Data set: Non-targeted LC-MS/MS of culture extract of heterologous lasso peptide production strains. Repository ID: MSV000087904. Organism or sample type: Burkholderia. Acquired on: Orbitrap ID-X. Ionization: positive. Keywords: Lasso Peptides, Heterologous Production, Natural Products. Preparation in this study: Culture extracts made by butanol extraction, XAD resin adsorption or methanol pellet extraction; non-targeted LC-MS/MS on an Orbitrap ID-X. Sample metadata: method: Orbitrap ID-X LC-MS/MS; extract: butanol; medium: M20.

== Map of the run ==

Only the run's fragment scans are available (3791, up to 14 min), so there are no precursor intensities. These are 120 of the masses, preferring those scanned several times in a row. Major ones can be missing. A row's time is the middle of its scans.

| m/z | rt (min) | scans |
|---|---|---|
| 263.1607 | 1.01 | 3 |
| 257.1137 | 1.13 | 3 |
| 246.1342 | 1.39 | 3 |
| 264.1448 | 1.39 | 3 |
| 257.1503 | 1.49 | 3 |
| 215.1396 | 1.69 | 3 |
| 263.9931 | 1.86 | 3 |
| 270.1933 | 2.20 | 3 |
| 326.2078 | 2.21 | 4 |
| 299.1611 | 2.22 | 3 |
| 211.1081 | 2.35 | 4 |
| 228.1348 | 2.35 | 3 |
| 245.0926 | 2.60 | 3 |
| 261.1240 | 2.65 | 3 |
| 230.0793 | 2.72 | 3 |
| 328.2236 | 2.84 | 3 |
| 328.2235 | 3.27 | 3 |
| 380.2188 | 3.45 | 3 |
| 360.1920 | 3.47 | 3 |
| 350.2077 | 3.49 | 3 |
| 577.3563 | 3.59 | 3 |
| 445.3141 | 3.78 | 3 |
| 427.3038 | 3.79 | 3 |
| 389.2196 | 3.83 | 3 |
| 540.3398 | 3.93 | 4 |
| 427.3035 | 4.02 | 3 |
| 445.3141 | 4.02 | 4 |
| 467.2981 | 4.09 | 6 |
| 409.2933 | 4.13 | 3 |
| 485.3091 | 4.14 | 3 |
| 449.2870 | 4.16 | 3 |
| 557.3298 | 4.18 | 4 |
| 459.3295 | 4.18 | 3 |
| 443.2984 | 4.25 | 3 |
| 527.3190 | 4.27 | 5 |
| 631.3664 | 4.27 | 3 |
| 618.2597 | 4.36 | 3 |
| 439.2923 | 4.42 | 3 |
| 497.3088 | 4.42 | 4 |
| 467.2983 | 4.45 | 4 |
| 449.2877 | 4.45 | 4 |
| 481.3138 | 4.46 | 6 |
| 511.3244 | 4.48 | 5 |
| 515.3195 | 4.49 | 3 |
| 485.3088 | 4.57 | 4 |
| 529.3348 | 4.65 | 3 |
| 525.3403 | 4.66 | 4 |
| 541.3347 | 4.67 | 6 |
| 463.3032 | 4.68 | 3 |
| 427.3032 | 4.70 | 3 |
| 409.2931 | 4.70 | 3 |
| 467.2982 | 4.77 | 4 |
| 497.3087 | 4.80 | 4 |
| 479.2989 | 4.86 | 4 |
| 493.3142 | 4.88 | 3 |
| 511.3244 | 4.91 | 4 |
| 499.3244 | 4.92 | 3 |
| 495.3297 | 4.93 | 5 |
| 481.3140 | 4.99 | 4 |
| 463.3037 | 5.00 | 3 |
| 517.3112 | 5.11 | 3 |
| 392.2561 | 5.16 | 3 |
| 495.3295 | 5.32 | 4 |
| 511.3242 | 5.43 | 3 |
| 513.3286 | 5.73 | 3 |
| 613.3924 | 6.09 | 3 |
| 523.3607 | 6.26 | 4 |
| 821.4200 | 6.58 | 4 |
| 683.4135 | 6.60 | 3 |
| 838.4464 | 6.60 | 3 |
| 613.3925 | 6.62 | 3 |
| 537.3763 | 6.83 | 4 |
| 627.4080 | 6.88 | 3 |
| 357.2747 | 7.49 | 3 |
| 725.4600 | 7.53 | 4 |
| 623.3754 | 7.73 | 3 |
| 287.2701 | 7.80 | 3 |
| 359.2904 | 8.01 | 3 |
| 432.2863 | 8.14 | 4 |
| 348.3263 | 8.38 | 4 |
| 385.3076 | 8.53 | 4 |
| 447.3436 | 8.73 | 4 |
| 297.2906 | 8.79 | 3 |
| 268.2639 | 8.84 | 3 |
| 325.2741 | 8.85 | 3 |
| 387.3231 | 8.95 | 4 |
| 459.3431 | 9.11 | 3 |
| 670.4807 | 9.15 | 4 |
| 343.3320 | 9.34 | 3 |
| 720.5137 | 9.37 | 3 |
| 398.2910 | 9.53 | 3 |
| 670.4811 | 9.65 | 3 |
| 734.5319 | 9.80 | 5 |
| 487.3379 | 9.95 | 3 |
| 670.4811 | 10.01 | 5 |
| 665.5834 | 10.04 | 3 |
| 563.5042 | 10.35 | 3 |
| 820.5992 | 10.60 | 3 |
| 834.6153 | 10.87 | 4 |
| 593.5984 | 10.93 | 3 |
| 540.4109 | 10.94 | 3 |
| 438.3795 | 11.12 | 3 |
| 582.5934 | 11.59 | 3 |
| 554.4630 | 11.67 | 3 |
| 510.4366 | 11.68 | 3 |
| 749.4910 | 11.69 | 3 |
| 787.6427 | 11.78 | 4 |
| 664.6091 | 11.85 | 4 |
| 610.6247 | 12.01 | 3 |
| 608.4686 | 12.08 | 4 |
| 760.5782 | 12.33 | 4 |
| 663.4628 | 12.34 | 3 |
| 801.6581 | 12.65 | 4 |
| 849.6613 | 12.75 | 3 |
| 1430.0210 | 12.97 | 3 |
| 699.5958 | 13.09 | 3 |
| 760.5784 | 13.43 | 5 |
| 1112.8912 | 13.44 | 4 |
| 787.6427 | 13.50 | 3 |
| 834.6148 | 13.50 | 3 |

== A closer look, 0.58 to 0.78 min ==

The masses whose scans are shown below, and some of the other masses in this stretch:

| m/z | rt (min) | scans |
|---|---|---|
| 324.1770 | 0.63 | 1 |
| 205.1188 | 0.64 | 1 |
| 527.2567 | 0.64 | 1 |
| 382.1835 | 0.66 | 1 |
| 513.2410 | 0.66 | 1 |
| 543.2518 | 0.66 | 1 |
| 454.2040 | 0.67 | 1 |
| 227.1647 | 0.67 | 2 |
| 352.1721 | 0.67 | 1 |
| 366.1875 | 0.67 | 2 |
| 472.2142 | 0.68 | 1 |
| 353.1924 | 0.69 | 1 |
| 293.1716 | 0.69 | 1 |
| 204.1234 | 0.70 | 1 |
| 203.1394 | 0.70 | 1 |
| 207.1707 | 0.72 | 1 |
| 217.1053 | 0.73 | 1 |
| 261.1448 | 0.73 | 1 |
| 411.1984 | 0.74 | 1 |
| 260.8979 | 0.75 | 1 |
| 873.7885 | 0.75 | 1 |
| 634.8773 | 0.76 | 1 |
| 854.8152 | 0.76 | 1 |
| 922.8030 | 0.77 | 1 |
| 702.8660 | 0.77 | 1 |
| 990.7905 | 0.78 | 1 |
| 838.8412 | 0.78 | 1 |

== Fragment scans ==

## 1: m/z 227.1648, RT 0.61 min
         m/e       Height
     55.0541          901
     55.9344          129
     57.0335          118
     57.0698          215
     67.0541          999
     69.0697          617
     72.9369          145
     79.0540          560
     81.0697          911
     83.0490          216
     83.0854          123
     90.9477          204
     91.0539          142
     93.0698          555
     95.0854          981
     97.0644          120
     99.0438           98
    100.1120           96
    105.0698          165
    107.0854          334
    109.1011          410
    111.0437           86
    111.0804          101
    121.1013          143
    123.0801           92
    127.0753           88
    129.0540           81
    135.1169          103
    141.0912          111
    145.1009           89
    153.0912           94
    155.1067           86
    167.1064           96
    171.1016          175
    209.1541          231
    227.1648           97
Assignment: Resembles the [M+H-H2O]+ spectrum of 12-Hydroxy lauric acid (O=C(O)CCCCCCCCCCCO, m/z 199.1693); the precursor differs by +CO. Ion formula C13H23O3+. The link is tentative.
Annotated peaks: 227.1648: C13H23O3+ precursor | 209.1541: C13H21O2+ | 171.1016: C9H15O3+ | 167.1064: C10H15O2+ | 155.1067: C9H15O2+ | 153.0912: C9H13O2+ | 135.1169: C10H15+ | 129.0540: C6H9O3+ | 127.0753: C7H11O2+ | 123.0801: C8H11O+ | 121.1013: C9H13+ | 111.0804: C7H11O+ | 111.0437: C6H7O2+ | 109.1011: C8H13+ | 107.0854: C8H11+ | 105.0698: C8H9+ | 99.0438: C5H7O2+ | 97.0644: C6H9O+ | 95.0854: C7H11+ | 93.0698: C7H9+ | 91.0539: C7H7+ | 83.0854: C6H11+ | 83.0490: C5H7O+ | 81.0697: C6H9+ | 79.0540: C6H7+ | 69.0697: C5H9+ | 67.0541: C5H7+ | 57.0698: C4H9+ | 57.0335: C3H5O+ | 55.0541: C4H7+

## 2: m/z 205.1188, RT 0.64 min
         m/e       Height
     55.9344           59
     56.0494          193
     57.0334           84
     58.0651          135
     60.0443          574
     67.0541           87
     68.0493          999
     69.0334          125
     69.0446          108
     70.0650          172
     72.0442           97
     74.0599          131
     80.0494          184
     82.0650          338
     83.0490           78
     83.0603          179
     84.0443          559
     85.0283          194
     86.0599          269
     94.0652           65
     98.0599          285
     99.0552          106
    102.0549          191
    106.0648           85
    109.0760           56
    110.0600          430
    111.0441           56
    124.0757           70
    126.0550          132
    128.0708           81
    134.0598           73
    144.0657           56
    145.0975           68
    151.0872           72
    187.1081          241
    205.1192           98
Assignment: Composition C8H17N2O4+; not identified further.
Annotated peaks: 205.1192: C8H17N2O4+ precursor | 187.1081: C8H15N2O3+ | 151.0872: C8H11N2O+ | 145.0975: C6H13N2O2+ | 144.0657: C6H10NO3+ | 134.0598: C8H8NO+ | 128.0708: C6H10NO2+ | 126.0550: C6H8NO2+ | 124.0757: C7H10NO+ | 111.0441: C6H7O2+ | 110.0600: C6H8NO+ | 109.0760: C6H9N2+ | 106.0648: C7H8N+ | 102.0549: C4H8NO2+ | 99.0552: C4H7N2O+ | 98.0599: C5H8NO+ | 94.0652: C6H8N+ | 86.0599: C4H8NO+ | 85.0283: C4H5O2+ | 84.0443: C4H6NO+ | 83.0603: C4H7N2+ | 83.0490: C5H7O+ | 82.0650: C5H8N+ | 80.0494: C5H6N+ | 74.0599: C3H8NO+ | 72.0442: C3H6NO+ | 70.0650: C4H8N+ | 69.0446: C3H5N2+ | 69.0334: C4H5O+ | 68.0493: C4H6N+ | 67.0541: C5H7+ | 60.0443: C2H6NO+ | 58.0651: C3H8N+ | 57.0334: C3H5O+ | 56.0494: C3H6N+

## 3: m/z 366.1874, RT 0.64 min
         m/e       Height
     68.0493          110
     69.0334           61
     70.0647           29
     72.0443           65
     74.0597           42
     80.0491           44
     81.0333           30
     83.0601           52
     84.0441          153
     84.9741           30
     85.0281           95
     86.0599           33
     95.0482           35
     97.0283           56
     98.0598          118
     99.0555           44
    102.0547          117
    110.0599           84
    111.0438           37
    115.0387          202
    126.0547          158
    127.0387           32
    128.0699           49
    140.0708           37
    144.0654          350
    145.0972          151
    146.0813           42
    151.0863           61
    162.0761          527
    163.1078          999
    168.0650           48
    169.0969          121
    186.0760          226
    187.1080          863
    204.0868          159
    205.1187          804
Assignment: Ion C14H28N3O8+, likely [M+H]+ of C14H27N3O8; structure open.
Annotated peaks: 205.1187: C8H17N2O4+ | 204.0868: C8H14NO5+ | 187.1080: C8H15N2O3+ | 186.0760: C8H12NO4+ | 169.0969: C8H13N2O2+ | 168.0650: C8H10NO3+ | 163.1078: C6H15N2O3+ | 162.0761: C6H12NO4+ | 151.0863: C8H11N2O+ | 146.0813: C6H12NO3+ | 145.0972: C6H13N2O2+ | 144.0654: C6H10NO3+ | 128.0699: C6H10NO2+ | 126.0547: C6H8NO2+ | 115.0387: C5H7O3+ | 110.0599: C6H8NO+ | 102.0547: C4H8NO2+ | 99.0555: C4H7N2O+ | 98.0598: C5H8NO+ | 97.0283: C5H5O2+ | 85.0281: C4H5O2+ | 84.0441: C4H6NO+ | 83.0601: C4H7N2+ | 80.0491: C5H6N+ | 74.0597: C3H8NO+ | 72.0443: C3H6NO+ | 69.0334: C4H5O+ | 68.0493: C4H6N+

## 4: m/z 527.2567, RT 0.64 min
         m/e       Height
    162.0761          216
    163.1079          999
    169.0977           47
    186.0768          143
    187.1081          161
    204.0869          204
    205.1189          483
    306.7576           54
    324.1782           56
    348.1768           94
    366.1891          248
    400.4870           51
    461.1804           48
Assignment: Ion C20H39N4O12+, likely [M+H]+ of C20H38N4O12; structure open.
Annotated peaks: 348.1768: C14H26N3O7+ | 205.1189: C8H17N2O4+ | 204.0869: C8H14NO5+ | 187.1081: C8H15N2O3+ | 186.0768: C8H12NO4+ | 169.0977: C8H13N2O2+ | 163.1079: C6H15N2O3+ | 162.0761: C6H12NO4+

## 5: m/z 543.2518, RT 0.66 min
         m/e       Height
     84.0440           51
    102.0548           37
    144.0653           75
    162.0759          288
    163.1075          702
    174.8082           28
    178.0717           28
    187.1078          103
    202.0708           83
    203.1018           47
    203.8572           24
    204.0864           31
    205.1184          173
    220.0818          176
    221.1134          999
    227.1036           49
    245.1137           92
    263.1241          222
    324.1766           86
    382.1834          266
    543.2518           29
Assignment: Ion C20H39N4O13+, likely [M+H]+ of C20H38N4O13; structure open. Class: Organooxygen compounds.
Annotated peaks: 543.2518: C20H39N4O13+ precursor | 324.1766: C12H26N3O7+ | 263.1241: C10H19N2O6+ | 245.1137: C10H17N2O5+ | 227.1036: C10H15N2O4+ | 221.1134: C8H17N2O5+ | 220.0818: C8H14NO6+ | 205.1184: C8H17N2O4+ | 203.1018: C8H15N2O4+ | 202.0708: C8H12NO5+ | 187.1078: C8H15N2O3+ | 163.1075: C6H15N2O3+ | 162.0759: C6H12NO4+ | 144.0653: C6H10NO3+ | 84.0440: C4H6NO+

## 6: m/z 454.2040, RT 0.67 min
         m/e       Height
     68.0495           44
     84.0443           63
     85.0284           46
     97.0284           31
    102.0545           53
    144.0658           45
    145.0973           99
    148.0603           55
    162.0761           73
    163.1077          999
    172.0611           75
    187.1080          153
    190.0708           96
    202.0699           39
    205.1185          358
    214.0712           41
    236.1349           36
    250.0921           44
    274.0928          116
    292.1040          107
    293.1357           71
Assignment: Ion C17H32N3O11+, likely [M+H]+ of C17H31N3O11; structure open.
Annotated peaks: 292.1040: C11H18NO8+ | 274.0928: C11H16NO7+ | 250.0921: C9H16NO7+ | 214.0712: C9H12NO5+ | 205.1185: C8H17N2O4+ | 190.0708: C7H12NO5+ | 187.1080: C8H15N2O3+ | 172.0611: C7H10NO4+ | 163.1077: C6H15N2O3+ | 162.0761: C6H12NO4+ | 148.0603: C5H10NO4+ | 145.0973: C6H13N2O2+ | 144.0658: C6H10NO3+ | 102.0545: C4H8NO2+ | 85.0284: C4H5O2+ | 84.0443: C4H6NO+ | 68.0495: C4H6N+
Chance of each structure for C17H31N3O11 [M+H]+: 3''-Oxogentamicin A2, NC1CC(N)C(OC2OC(CO)C(O)C(O)C2N)C(O)C1OC1OCC(O)C(=O)C1O: 14% | not listed: 86%

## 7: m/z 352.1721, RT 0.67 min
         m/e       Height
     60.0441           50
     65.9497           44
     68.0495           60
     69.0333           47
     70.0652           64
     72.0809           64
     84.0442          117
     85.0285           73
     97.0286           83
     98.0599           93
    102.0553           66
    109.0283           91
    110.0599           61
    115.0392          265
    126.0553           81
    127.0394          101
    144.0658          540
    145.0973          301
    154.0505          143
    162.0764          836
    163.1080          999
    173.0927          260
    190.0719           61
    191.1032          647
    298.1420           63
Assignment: Ion C13H26N3O8+, likely [M+H]+ of C13H25N3O8; structure open. Class: Organooxygen compounds.
Annotated peaks: 191.1032: C7H15N2O4+ | 190.0719: C7H12NO5+ | 173.0927: C7H13N2O3+ | 163.1080: C6H15N2O3+ | 162.0764: C6H12NO4+ | 154.0505: C7H8NO3+ | 145.0973: C6H13N2O2+ | 144.0658: C6H10NO3+ | 127.0394: C6H7O3+ | 126.0553: C6H8NO2+ | 115.0392: C5H7O3+ | 110.0599: C6H8NO+ | 109.0283: C6H5O2+ | 102.0553: C4H8NO2+ | 98.0599: C5H8NO+ | 97.0286: C5H5O2+ | 85.0285: C4H5O2+ | 84.0442: C4H6NO+ | 72.0809: C4H10N+ | 70.0652: C4H8N+ | 69.0333: C4H5O+ | 68.0495: C4H6N+ | 60.0441: C2H6NO+

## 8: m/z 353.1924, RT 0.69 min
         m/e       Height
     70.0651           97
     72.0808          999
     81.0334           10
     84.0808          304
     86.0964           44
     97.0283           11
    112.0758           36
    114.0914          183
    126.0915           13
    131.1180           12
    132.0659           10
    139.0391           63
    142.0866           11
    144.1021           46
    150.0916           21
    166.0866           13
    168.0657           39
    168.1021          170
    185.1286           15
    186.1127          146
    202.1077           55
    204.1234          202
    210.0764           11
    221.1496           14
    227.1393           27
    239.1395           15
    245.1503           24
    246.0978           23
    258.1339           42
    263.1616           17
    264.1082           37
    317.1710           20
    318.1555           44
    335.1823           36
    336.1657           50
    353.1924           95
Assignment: Ion C14H29N2O8+, likely [M+H]+ of C14H28N2O8; structure open.
Annotated peaks: 353.1924: C14H29N2O8+ precursor | 336.1657: C14H26NO8+ | 318.1555: C14H24NO7+ | 258.1339: C12H20NO5+ | 204.1234: C9H18NO4+ | 202.1077: C9H16NO4+ | 186.1127: C9H16NO3+ | 168.1021: C9H14NO2+ | 144.1021: C7H14NO2+ | 139.0391: C7H7O3+ | 114.0914: C6H12NO+ | 86.0964: C5H12N+ | 84.0808: C5H10N+ | 72.0808: C4H10N+ | 70.0651: C4H8N+

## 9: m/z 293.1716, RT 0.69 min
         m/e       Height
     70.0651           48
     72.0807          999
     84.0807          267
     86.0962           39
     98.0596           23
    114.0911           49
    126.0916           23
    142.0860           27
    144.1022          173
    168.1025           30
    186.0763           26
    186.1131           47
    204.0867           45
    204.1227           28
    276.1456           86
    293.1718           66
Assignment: Best ion formula, uncertain: C12H25N2O6+. A better scan would help confirm this.
Annotated peaks: 293.1718: C12H25N2O6+ precursor | 204.0867: C8H14NO5+ | 186.1131: C9H16NO3+ | 144.1022: C7H14NO2+ | 114.0911: C6H12NO+ | 84.0807: C5H10N+ | 72.0807: C4H10N+ | 70.0651: C4H8N+
Chance of each structure for C12H24N2O6 [M+H]+: CC(=O)NCCCCNCC(=O)C(O)C(O)C(O)CO (in silico): 10% | not listed: 90%

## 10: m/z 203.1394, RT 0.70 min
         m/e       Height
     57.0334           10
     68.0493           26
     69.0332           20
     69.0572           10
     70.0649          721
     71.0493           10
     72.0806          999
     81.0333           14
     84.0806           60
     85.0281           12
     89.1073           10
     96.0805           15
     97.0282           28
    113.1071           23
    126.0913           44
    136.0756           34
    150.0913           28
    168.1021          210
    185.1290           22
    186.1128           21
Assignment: Best ion formula, uncertain: C9H19N2O3+.
Annotated peaks: 168.1021: C9H14NO2+ | 126.0913: C7H12NO+ | 84.0806: C5H10N+ | 72.0806: C4H10N+ | 70.0649: C4H8N+

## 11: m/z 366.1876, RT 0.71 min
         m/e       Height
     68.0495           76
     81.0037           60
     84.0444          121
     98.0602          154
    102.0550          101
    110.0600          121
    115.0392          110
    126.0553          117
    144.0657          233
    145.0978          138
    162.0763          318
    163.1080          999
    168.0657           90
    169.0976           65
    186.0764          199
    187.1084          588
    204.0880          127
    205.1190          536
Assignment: Ion C14H28N3O8+, likely [M+H]+ of C14H27N3O8; structure open. Class: Organooxygen compounds.
Annotated peaks: 205.1190: C8H17N2O4+ | 187.1084: C8H15N2O3+ | 186.0764: C8H12NO4+ | 169.0976: C8H13N2O2+ | 168.0657: C8H10NO3+ | 163.1080: C6H15N2O3+ | 162.0763: C6H12NO4+ | 145.0978: C6H13N2O2+ | 144.0657: C6H10NO3+ | 126.0553: C6H8NO2+ | 115.0392: C5H7O3+ | 110.0600: C6H8NO+ | 102.0550: C4H8NO2+ | 98.0602: C5H8NO+ | 84.0444: C4H6NO+ | 68.0495: C4H6N+

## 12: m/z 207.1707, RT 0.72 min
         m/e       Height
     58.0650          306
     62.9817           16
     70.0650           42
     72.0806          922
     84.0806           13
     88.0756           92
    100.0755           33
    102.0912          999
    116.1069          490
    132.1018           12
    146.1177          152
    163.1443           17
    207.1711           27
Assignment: Composition C9H23N2O3+; not identified further.
Annotated peaks: 207.1711: C9H23N2O3+ precursor | 146.1177: C7H16NO2+ | 116.1069: C6H14NO+ | 102.0912: C5H12NO+ | 88.0756: C4H10NO+ | 72.0806: C4H10N+ | 70.0650: C4H8N+ | 58.0650: C3H8N+

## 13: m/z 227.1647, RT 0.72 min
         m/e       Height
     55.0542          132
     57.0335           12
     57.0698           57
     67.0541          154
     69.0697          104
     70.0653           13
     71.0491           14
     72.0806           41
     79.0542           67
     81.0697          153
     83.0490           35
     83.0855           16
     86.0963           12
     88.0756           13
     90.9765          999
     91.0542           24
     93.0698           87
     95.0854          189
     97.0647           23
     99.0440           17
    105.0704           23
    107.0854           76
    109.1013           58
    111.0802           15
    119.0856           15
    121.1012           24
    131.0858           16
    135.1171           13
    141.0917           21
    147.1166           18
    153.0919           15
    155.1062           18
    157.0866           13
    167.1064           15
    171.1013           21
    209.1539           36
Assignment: Composition C13H23O3+; not identified further. Much of the strong signal is not assigned to this ion.

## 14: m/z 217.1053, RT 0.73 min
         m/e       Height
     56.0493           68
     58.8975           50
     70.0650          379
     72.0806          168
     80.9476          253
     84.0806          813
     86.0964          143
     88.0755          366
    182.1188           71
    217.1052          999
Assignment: Low-mass fragments fit 88.0755 C4H10NO+, 86.0964 C5H12N+, 84.0806 C5H10N+, 72.0806 C4H10N+, 70.0650 C4H8N+, 56.0493 C3H6N+. Often a marker: 86.0964 (leucine or isoleucine immonium), 84.0806 (lysine or pipecolate immonium), 70.0650 (proline immonium); isomers are possible.

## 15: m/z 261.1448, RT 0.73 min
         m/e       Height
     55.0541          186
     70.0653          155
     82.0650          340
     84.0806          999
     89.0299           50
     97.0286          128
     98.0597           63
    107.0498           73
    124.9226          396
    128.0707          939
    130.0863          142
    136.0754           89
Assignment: Composition C11H21N2O5+; not identified further.
Annotated peaks: 136.0754: C8H10NO+ | 130.0863: C6H12NO2+ | 128.0707: C6H10NO2+ | 107.0498: C7H7O+ | 98.0597: C5H8NO+ | 97.0286: C5H5O2+ | 84.0806: C5H10N+ | 82.0650: C5H8N+ | 70.0653: C4H8N+ | 55.0541: C4H7+

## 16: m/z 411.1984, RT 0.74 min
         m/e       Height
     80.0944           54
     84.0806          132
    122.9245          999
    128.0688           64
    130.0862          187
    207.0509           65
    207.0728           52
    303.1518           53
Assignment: Low-mass fragments fit 130.0862 C6H12NO2+, 84.0806 C5H10N+.

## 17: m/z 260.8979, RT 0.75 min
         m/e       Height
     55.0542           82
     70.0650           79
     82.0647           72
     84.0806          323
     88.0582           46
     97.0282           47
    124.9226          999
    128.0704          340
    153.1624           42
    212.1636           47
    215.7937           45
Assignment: Low-mass fragments fit 55.0542 C4H7+.

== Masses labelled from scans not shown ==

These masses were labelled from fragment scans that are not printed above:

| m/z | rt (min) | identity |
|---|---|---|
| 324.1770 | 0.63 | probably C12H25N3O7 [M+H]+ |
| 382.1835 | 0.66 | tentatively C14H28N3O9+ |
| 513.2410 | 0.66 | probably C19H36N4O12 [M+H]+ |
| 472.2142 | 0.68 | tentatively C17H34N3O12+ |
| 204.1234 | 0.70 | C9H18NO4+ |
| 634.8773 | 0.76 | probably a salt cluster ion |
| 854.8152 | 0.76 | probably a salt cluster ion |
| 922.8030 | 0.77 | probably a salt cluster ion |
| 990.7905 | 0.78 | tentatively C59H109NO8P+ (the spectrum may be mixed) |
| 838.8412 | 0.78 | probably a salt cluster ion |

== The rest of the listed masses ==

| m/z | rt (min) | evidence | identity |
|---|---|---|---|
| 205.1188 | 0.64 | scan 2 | C8H17N2O4+ |
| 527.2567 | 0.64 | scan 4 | probably C20H38N4O12 [M+H]+ |
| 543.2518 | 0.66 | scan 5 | probably C20H38N4O13 [M+H]+ |
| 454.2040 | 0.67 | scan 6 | probably C17H31N3O11 [M+H]+ |
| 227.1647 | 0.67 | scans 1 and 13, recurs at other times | C13H23O3+ (perhaps background, or a peak's tail) |
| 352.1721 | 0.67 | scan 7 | probably C13H25N3O8 [M+H]+ |
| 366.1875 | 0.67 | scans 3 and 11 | probably C14H27N3O8 [M+H]+ |
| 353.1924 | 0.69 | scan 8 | probably C14H28N2O8 [M+H]+ |
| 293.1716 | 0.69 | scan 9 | tentatively C12H25N2O6+ |
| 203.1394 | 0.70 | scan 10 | tentatively C9H19N2O3+ |
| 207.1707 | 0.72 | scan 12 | C9H23N2O3+ |
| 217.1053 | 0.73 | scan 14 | unlabelled |
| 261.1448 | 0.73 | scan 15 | C11H21N2O5+ |
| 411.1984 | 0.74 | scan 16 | unlabelled |
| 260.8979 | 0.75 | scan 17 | unlabelled |
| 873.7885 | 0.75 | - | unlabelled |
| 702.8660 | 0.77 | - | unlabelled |